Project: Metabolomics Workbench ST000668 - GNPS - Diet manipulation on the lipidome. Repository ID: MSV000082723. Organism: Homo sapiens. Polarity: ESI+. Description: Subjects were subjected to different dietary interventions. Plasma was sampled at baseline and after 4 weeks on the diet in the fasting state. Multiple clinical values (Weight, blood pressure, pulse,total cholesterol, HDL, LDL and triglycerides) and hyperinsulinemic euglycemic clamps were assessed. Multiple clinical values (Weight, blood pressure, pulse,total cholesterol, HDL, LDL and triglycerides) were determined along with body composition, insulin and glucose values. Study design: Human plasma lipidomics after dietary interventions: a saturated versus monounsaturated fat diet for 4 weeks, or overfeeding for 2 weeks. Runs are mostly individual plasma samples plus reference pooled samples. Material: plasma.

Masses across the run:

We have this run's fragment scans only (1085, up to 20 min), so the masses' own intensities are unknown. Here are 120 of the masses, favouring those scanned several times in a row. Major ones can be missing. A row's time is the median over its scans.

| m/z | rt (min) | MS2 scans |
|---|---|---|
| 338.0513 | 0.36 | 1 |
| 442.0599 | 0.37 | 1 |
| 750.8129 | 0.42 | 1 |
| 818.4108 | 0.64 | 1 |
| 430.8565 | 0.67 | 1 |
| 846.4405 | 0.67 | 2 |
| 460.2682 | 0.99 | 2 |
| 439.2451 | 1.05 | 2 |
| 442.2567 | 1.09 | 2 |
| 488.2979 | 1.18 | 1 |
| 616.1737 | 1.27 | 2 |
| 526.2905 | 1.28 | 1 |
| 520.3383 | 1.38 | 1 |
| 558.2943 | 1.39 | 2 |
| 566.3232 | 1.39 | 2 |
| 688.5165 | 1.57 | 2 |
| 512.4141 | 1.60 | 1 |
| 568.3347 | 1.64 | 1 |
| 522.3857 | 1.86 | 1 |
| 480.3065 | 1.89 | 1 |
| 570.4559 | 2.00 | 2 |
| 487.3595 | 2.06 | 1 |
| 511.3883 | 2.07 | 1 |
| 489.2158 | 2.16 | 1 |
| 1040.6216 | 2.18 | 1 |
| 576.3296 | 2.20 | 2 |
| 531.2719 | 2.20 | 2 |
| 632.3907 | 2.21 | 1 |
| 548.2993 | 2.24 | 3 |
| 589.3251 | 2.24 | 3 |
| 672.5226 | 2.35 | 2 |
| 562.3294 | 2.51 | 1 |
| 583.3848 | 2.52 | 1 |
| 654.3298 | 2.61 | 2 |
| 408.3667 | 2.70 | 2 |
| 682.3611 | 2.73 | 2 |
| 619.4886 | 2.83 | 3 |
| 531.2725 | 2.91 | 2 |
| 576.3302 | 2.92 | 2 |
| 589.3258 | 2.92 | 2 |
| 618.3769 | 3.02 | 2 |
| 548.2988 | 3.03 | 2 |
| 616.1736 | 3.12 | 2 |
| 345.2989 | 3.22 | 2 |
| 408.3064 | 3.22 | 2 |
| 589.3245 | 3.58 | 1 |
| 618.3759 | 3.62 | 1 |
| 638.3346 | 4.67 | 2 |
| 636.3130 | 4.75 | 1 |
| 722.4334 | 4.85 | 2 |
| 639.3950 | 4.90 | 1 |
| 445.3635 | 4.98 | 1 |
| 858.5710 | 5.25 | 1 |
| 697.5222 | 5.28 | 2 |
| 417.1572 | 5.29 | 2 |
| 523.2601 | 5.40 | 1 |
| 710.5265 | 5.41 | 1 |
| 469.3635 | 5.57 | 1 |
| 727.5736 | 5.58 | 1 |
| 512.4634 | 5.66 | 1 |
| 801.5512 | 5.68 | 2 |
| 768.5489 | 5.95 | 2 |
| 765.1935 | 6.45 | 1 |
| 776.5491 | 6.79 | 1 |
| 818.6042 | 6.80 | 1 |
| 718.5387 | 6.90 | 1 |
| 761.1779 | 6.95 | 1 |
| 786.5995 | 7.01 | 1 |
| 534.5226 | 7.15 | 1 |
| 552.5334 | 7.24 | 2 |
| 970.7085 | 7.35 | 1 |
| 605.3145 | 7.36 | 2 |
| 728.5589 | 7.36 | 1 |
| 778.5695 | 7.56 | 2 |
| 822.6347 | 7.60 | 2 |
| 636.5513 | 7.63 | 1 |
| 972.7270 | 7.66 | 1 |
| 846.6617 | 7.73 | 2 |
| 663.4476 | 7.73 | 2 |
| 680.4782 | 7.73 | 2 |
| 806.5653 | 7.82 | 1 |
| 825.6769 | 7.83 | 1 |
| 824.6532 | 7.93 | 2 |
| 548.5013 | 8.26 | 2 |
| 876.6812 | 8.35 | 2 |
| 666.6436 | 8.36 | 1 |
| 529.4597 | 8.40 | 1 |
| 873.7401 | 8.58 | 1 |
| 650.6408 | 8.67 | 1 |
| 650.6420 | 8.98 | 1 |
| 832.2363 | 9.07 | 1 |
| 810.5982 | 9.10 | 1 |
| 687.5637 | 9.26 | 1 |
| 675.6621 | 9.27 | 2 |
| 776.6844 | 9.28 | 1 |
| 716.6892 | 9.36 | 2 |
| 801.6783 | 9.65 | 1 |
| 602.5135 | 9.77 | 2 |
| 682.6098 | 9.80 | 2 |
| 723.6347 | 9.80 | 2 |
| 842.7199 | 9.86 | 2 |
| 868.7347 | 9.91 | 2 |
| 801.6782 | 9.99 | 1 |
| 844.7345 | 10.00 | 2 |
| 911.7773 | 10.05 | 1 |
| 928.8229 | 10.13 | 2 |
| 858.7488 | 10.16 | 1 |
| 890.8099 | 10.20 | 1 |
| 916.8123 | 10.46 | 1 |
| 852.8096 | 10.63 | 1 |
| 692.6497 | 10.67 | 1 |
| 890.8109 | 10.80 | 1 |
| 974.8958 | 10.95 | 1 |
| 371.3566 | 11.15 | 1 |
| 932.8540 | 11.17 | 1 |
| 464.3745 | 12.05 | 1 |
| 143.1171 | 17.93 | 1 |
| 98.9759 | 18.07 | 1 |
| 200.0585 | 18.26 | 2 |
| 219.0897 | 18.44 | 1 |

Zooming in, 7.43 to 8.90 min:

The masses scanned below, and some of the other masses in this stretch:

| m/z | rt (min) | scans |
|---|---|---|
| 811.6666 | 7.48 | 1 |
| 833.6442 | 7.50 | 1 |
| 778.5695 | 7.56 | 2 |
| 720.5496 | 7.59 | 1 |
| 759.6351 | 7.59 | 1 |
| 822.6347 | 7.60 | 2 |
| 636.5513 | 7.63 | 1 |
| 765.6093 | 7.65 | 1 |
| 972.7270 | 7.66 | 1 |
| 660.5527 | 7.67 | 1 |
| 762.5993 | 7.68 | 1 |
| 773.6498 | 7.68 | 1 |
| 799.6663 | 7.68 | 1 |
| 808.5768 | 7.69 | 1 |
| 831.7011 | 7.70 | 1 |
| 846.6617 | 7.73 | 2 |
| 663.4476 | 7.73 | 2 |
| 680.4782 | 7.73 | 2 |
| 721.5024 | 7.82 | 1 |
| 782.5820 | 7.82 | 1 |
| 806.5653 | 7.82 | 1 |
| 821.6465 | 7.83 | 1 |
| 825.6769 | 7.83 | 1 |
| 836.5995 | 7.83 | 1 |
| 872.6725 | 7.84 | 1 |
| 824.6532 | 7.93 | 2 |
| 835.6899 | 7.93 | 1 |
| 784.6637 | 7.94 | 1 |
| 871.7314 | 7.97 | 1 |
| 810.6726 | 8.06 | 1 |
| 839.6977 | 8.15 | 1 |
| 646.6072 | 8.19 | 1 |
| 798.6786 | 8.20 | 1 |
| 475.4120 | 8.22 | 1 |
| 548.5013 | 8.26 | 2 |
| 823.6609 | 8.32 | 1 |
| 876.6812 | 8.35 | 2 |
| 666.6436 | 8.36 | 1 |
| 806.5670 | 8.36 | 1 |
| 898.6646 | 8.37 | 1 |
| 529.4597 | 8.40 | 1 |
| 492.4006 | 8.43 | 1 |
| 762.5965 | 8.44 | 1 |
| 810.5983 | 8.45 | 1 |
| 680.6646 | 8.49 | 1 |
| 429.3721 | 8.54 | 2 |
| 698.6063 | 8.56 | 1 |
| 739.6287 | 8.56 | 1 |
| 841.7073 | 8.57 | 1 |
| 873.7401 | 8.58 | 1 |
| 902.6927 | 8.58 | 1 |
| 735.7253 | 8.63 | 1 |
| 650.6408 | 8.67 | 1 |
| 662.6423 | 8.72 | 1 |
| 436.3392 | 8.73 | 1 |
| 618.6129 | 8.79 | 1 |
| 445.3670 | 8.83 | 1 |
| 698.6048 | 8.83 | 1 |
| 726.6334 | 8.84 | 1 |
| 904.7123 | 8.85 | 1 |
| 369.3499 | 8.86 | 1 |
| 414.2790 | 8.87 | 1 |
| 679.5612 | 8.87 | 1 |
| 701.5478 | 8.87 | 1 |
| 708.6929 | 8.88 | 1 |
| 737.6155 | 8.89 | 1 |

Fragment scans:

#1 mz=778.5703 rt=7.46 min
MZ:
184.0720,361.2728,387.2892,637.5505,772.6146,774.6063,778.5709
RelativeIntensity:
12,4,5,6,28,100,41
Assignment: Tentative composition C45H81NO7P+. A better scan would help confirm this. Some main peaks are unassigned, so the spectrum may be mixed.

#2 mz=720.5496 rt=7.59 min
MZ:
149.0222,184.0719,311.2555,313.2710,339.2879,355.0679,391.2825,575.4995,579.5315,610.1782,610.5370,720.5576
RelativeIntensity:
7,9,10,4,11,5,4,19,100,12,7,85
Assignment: Precursor ion composition C39H79NO8P+; no structure assigned.
Annotated peaks: 149.0222 = C8H5O3+ | 184.0719 = C5H15NO4P+ | 311.2555 = C19H35O3+ | 339.2879 = C21H39O3+ | 575.4995 = C37H67O4+ | 579.5315 = C37H71O4+ | 610.5370 = C37H72NO5+ | 720.5576 = precursor

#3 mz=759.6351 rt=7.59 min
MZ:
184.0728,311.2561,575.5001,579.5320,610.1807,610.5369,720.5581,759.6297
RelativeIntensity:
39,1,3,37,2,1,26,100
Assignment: sphingomyelin; SM 38:1;O2; C43H87N2O6P; [M+H]+. Only the total of carbons and double bonds is known.
Annotated peaks: 184.0728 = C5H15NO4P+ | 759.6297 = precursor

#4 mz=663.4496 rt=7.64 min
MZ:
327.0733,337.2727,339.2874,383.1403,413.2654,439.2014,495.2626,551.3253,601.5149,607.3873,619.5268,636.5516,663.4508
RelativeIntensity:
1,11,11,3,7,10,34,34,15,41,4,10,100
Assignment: Best structure, with high confidence: Tris(2,4-di-tert-butylphenyl)phosphate, CC(C)(C)c1ccc(OP(=O)(Oc2ccc(C(C)(C)C)cc2C(C)(C)C)Oc2ccc(C(C)(C)C)cc2C(C)(C)C)c(C(C)(C)C)c1 (C42H63O4P, [M+H]+). Estimated probability 0.90. Class: Organic phosphoric acids and derivatives.
Chance of each structure for C42H63O4P [M+H]+: Tris(2,4-di-tert-butylphenyl)phosphate, CC(C)(C)c1ccc(OP(=O)(Oc2ccc(C(C)(C)C)cc2C(C)(C)C)Oc2ccc(C(C)(C)C)cc2C(C)(C)C)c(C(C)(C)C)c1: 0.90 | other: 0.10
Annotated peaks: 383.1403 = C22H24O4P+ | 439.2014 = C26H32O4P+ | 495.2626 = C30H40O4P+ | 551.3253 = C34H48O4P+ | 607.3873 = C38H56O4P+ loss of C4H8 | 663.4508 = precursor

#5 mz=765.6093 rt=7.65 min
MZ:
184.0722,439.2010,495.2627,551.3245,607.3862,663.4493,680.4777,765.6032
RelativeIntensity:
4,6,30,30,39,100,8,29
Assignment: Tentative composition C41H86N2O8P+. A better scan would help confirm this. Some main peaks are unassigned, so the spectrum may be mixed.

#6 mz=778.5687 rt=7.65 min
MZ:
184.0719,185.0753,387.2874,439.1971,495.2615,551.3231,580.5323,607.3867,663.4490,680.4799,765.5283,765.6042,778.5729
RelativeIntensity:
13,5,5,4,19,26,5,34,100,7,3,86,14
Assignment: Tentative composition C45H81NO7P+. A better scan would help confirm this. Some main peaks are unassigned, so the spectrum may be mixed.

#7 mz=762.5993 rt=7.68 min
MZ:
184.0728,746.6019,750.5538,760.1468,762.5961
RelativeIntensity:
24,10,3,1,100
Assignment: Ion C42H85NO8P+, likely [M+H]+ of C42H84NO8P; structure open. Estimated probability 0.88. Class: Glycerophospholipids.
Annotated peaks: 184.0728 = C5H15NO4P+ | 762.5961 = precursor

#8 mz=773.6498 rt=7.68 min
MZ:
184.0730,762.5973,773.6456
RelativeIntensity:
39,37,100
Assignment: Fragments are those of a sphingomyelin. Mass fits SM 39:1;O2, C44H89N2O6P, as [M+H]+.
Annotated peaks: 184.0730 = C5H15NO4P+ | 773.6456 = precursor

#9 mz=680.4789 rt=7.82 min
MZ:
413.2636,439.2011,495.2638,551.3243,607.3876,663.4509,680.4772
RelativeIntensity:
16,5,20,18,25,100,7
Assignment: Elutes with scan 4, and together they fit one molecule, C42H63O4P, as [M+H]+ there and [M+NH4]+ here. Likely Tris(2,4-di-tert-butylphenyl)phosphate, CC(C)(C)c1ccc(OP(=O)(Oc2ccc(C(C)(C)C)cc2C(C)(C)C)Oc2ccc(C(C)(C)C)cc2C(C)(C)C)c(C(C)(C)C)c1 (C42H63O4P, [M+NH4]+). Estimated probability 0.73.
Chance of each structure for C42H63O4P [M+NH4]+: Tris(2,4-di-tert-butylphenyl)phosphate, CC(C)(C)c1ccc(OP(=O)(Oc2ccc(C(C)(C)C)cc2C(C)(C)C)Oc2ccc(C(C)(C)C)cc2C(C)(C)C)c(C(C)(C)C)c1: 0.73 | tris(3,5-ditert-butylphenyl) phosphate, CC(C)(C)c1cc(OP(=O)(Oc2cc(C(C)(C)C)cc(C(C)(C)C)c2)Oc2cc(C(C)(C)C)cc(C(C)(C)C)c2)cc(C(C)(C)C)c1: 0.04 | other: 0.23
Annotated peaks: 439.2011 = C26H32O4P+ | 495.2638 = C30H40O4P+ | 551.3243 = C34H48O4P+ | 607.3876 = C38H56O4P+ loss of C4H11N | 663.4509 = C42H64O4P+ loss of NH3 | 680.4772 = precursor

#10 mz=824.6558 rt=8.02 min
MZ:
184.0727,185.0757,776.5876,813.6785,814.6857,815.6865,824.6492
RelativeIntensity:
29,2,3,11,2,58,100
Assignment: Tentative composition C48H91NO7P+.

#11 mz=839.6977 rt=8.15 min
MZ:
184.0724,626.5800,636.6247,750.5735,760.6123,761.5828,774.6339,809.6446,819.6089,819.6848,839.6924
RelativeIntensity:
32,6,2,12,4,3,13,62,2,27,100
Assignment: Level 3: SM 44:3;O2 | C49H95N2O6P | [M+H]+.
Annotated peaks: 184.0724 = C5H15NO4P+ | 774.6339 = C47H87N2O4P+• | 809.6446 = C47H90N2O6P+ loss of C2H6 | 839.6924 = precursor

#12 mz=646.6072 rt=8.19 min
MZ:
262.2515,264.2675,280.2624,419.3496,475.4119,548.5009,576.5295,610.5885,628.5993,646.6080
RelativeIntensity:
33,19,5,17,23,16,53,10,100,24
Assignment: Ion C42H80NO3+, likely [M+H]+ of C42H79NO3; structure open. Estimated probability 0.94.
Annotated peaks: 262.2515 = C18H32N+ | 264.2675 = C18H34N+ | 280.2624 = C18H34NO+ | 419.3496 = C27H47O3+ | 475.4119 = C31H55O3+ | 548.5009 = C35H66NO3+ loss of C7H14 | 576.5295 = C37H70NO3+ loss of C5H10 | 610.5885 = C42H76NO+ loss of 2 H2O | 628.5993 = C42H78NO2+ loss of H2O | 646.6080 = precursor

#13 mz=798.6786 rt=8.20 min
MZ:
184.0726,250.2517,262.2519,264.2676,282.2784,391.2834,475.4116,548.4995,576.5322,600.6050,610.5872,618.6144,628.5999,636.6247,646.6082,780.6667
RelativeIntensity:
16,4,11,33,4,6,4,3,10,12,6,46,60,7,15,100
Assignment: Lipid: HexCer 41:1;O2 (C47H91NO8, [M+H]+).
Annotated peaks: 250.2517 = C17H32N+ | 262.2519 = C18H32N+ | 264.2676 = C18H34N+ | 391.2834 = C24H39O4+ | 576.5322 = C37H70NO3+ | 600.6050 = C41H78NO+ | 618.6144 = C41H80NO2+ | 636.6247 = C41H82NO3+ | 646.6082 = C42H80NO3+ | 780.6667 = C47H90NO7+ loss of H2O

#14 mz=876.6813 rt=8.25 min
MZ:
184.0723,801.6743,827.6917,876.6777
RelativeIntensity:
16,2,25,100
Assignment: Tentative composition C52H95NO7P+.

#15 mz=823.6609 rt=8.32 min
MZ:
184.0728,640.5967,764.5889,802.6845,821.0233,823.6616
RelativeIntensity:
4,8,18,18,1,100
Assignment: Ion C46H93N2NaO6P+, likely [M+Na]+ of C46H93N2O6P; structure open. Estimated probability 0.94.
Annotated peaks: 764.5889 = C43H84NNaO6P+ loss of C3H9N | 823.6616 = precursor

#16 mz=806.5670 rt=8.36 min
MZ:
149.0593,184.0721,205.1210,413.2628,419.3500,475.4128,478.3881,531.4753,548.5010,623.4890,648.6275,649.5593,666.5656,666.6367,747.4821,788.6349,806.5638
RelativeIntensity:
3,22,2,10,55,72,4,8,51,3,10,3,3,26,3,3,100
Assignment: Ion C46H81NO8P+, likely [M+H]+ of C46H80NO8P; structure open. Estimated probability 0.74.
Annotated peaks: 184.0721 = C5H15NO4P+ | 413.2628 = C19H42O7P+ | 419.3500 = C27H47O3+ | 475.4128 = C31H55O3+ | 478.3881 = C29H52NO4+ | 531.4753 = C35H63O3+ | 548.5010 = C35H66NO3+ | 806.5638 = precursor

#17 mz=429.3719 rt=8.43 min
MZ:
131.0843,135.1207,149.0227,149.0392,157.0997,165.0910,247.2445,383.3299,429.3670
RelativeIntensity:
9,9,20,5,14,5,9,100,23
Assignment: Tentative composition C29H49O2+. Estimated probability 0.65.
Annotated peaks: 131.0843 = C10H11+ | 157.0997 = C12H13+ | 165.0910 = C10H13O2+ | 383.3299 = C27H43O+ loss of C2H6O | 429.3670 = precursor

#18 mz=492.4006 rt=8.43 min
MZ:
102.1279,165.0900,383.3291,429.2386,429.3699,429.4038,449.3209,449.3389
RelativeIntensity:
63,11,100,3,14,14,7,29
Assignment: Composition C30H54NO4+; not identified further. Estimated probability 0.96.
Annotated peaks: 165.0900 = C10H13O2+ | 383.3291 = C27H43O+ | 429.3699 = C29H49O2+ loss of CH5NO2

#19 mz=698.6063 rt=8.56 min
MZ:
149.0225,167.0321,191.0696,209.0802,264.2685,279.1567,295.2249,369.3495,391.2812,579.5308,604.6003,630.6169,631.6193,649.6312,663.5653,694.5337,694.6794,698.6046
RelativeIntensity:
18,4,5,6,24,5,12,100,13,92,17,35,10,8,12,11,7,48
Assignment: Tentative composition C45H80NO4+. Estimated probability 0.76.
Annotated peaks: 149.0225 = C8H5O3+ | 167.0321 = C8H7O4+ | 191.0696 = C11H11O3+ | 209.0802 = C11H13O4+ | 264.2685 = C18H34N+ | 279.1567 = C16H23O4+ | 295.2249 = C18H31O3+ | 369.3495 = C27H45+ | 391.2812 = C24H39O4+ | 579.5308 = C37H71O4+ | 663.5653 = C45H75O3+ loss of H2O + NH3 | 698.6046 = precursor

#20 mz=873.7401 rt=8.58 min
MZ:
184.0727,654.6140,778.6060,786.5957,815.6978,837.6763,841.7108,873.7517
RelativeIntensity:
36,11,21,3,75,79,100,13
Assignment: Tentative composition C50H102N2O7P+. Estimated probability 0.75.
Annotated peaks: 184.0727 = C5H15NO4P+ | 815.6978 = C47H96N2O6P+ loss of C3H6O | 841.7108 = C49H98N2O6P+ loss of CH4O

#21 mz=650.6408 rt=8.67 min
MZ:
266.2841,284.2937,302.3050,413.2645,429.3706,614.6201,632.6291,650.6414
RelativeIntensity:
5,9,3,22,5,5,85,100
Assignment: Composition C42H84NO3+; not identified further. Estimated probability 1.00.
Annotated peaks: 266.2841 = C18H36N+ | 284.2937 = C18H38NO+ | 614.6201 = C42H80NO+ loss of 2 H2O | 632.6291 = C42H82NO2+ loss of H2O | 650.6414 = precursor

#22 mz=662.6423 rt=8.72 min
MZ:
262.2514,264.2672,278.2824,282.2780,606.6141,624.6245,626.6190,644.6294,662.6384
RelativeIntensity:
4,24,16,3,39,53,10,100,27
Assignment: Ion C43H84NO3+, likely [M+H]+ of C43H83NO3; structure open. Estimated probability 0.92.
Annotated peaks: 264.2672 = C18H34N+ | 278.2824 = C19H36N+ | 606.6141 = C40H80NO2+ loss of C3H4O | 624.6245 = C40H82NO3+ loss of C3H2 | 626.6190 = C43H80NO+ loss of 2 H2O | 644.6294 = C43H82NO2+ loss of H2O | 662.6384 = precursor

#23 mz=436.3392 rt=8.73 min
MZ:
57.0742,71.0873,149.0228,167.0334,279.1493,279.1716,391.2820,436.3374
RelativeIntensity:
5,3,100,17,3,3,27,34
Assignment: Ion C26H46NO4+, likely [M+NH4]+ of C26H42O4; structure open. A better scan would help confirm this. Estimated probability 0.86.
Annotated peaks: 149.0228 = C8H5O3+ | 167.0334 = C8H7O4+ | 391.2820 = C24H39O4+ loss of C2H7N | 436.3374 = precursor

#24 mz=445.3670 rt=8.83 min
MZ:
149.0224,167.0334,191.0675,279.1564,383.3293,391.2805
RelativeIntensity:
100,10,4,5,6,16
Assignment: Tentative composition C29H49O3+. Estimated probability 0.66.
Annotated peaks: 149.0224 = C8H5O3+ | 383.3293 = C27H43O+ loss of C2H6O2

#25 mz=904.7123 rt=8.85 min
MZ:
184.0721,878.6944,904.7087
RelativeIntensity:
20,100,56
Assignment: Tentative composition C54H99NO7P+. Estimated probability 0.51.
Annotated peaks: 184.0721 = C5H15NO4P+ | 878.6944 = C52H97NO7P+ loss of C2H2 | 904.7087 = precursor

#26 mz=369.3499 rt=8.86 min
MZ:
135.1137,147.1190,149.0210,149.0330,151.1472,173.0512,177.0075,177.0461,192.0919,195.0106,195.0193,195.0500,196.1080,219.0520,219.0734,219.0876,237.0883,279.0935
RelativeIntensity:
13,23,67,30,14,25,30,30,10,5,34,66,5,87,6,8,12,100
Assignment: Composition C27H45+; not identified further. A better scan would help confirm this. Some main peaks are unassigned, so the spectrum may be mixed.

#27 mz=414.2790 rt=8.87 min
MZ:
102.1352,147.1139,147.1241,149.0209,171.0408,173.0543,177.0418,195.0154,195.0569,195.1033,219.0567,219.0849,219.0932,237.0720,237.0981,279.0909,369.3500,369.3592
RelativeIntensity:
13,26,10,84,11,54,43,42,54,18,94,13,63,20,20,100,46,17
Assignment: By mass alone: 173.0543 C6H9N2O4+, 147.1241 C5H15N4O+. No confident formula. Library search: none.

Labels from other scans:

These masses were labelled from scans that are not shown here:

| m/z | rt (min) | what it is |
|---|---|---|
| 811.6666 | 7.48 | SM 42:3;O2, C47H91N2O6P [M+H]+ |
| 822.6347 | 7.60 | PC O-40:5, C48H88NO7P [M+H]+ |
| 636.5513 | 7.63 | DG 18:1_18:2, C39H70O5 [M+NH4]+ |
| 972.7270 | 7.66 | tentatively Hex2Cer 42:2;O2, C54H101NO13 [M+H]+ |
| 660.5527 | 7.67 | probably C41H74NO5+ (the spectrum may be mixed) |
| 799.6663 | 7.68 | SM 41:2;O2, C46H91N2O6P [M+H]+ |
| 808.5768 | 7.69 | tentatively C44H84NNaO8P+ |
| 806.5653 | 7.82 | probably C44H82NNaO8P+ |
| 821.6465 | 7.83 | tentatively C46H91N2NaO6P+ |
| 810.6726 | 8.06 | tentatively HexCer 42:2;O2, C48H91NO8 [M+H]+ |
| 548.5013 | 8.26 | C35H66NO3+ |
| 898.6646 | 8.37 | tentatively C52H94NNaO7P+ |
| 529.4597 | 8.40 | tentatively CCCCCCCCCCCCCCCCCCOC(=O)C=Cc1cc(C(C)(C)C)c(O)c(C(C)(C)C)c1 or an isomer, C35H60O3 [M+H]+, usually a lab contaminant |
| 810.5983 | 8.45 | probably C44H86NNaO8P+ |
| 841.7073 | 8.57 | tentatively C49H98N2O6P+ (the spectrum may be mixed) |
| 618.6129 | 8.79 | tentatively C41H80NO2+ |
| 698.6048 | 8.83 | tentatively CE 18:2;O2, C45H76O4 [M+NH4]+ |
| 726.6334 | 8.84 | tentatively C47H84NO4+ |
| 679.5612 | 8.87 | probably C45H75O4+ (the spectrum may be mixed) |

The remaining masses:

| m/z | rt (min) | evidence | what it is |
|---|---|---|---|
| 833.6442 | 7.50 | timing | probably [M+Na]+ of the molecule that gives 811.6666 (SM 42:3;O2) |
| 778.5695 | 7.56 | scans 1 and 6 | tentatively C45H81NO7P+ (the spectrum may be mixed) |
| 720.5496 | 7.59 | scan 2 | C39H79NO8P+ |
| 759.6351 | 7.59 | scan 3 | SM 38:1;O2, C43H87N2O6P [M+H]+ |
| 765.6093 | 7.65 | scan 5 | tentatively C41H86N2O8P+ (the spectrum may be mixed) |
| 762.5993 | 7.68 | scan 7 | probably C42H84NO8P [M+H]+ |
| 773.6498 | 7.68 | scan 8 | SM 39:1;O2, C44H89N2O6P [M+H]+ |
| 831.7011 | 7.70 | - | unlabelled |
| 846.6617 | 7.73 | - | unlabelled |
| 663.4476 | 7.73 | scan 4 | Tris(2,4-di-tert-butylphenyl)phosphate, C42H63O4P [M+H]+, usually a lab contaminant |
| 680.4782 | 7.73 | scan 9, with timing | probably [M+NH4]+ of the molecule that gives 663.4476 (Tris(2,4-di-tert-butylphenyl)phosphate), usually a lab contaminant |
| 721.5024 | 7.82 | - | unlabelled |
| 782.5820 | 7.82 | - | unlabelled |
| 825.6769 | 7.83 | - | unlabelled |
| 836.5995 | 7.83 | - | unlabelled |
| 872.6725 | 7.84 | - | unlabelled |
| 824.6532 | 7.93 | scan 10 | tentatively C48H91NO7P+ |
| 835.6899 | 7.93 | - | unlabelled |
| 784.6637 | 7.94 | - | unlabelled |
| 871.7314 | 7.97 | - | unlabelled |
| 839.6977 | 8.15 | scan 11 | SM 44:3;O2, C49H95N2O6P [M+H]+ |
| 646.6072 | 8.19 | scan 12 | probably C42H79NO3 [M+H]+ |
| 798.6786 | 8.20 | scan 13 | HexCer 41:1;O2, C47H91NO8 [M+H]+ |
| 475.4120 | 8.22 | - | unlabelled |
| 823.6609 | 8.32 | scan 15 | probably C46H93N2O6P [M+Na]+ |
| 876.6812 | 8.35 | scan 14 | tentatively C52H95NO7P+ |
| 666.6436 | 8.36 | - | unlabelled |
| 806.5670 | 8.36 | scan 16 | probably C46H80NO8P [M+H]+ |
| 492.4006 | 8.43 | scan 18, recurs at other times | C30H54NO4+ (perhaps background, or a peak's tail) |
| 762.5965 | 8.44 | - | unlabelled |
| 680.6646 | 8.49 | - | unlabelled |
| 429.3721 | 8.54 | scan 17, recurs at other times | tentatively C29H49O2+ (perhaps background, or a peak's tail) |
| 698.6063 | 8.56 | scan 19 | tentatively C45H80NO4+ |
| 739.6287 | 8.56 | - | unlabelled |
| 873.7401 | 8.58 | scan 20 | tentatively C50H102N2O7P+ |
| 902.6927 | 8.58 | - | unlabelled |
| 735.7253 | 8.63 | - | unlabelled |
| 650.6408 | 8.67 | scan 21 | C42H84NO3+ |
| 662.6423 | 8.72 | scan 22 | probably C43H83NO3 [M+H]+ |
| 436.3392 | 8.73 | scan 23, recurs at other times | probably C26H42O4 [M+NH4]+ (perhaps background, or a peak's tail) |
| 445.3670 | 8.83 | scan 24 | tentatively C29H49O3+ |
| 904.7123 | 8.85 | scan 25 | tentatively C54H99NO7P+ |
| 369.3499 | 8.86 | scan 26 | probably C27H45+ (the spectrum may be mixed) |
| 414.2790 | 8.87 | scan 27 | unlabelled |
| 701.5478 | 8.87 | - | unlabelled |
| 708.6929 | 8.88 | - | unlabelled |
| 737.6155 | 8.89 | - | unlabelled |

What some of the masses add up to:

- At 7.48 min, 2 masses probably come from one molecule, SM 42:3;O2 (C47H91N2O6P): 811.6666 [M+H]+ and 833.6442 [M+Na]+.
- At 7.73 min, 2 masses probably come from one molecule, Tris(2,4-di-tert-butylphenyl)phosphate (C42H63O4P), usually a lab contaminant: 663.4476 [M+H]+ and 680.4782 [M+NH4]+.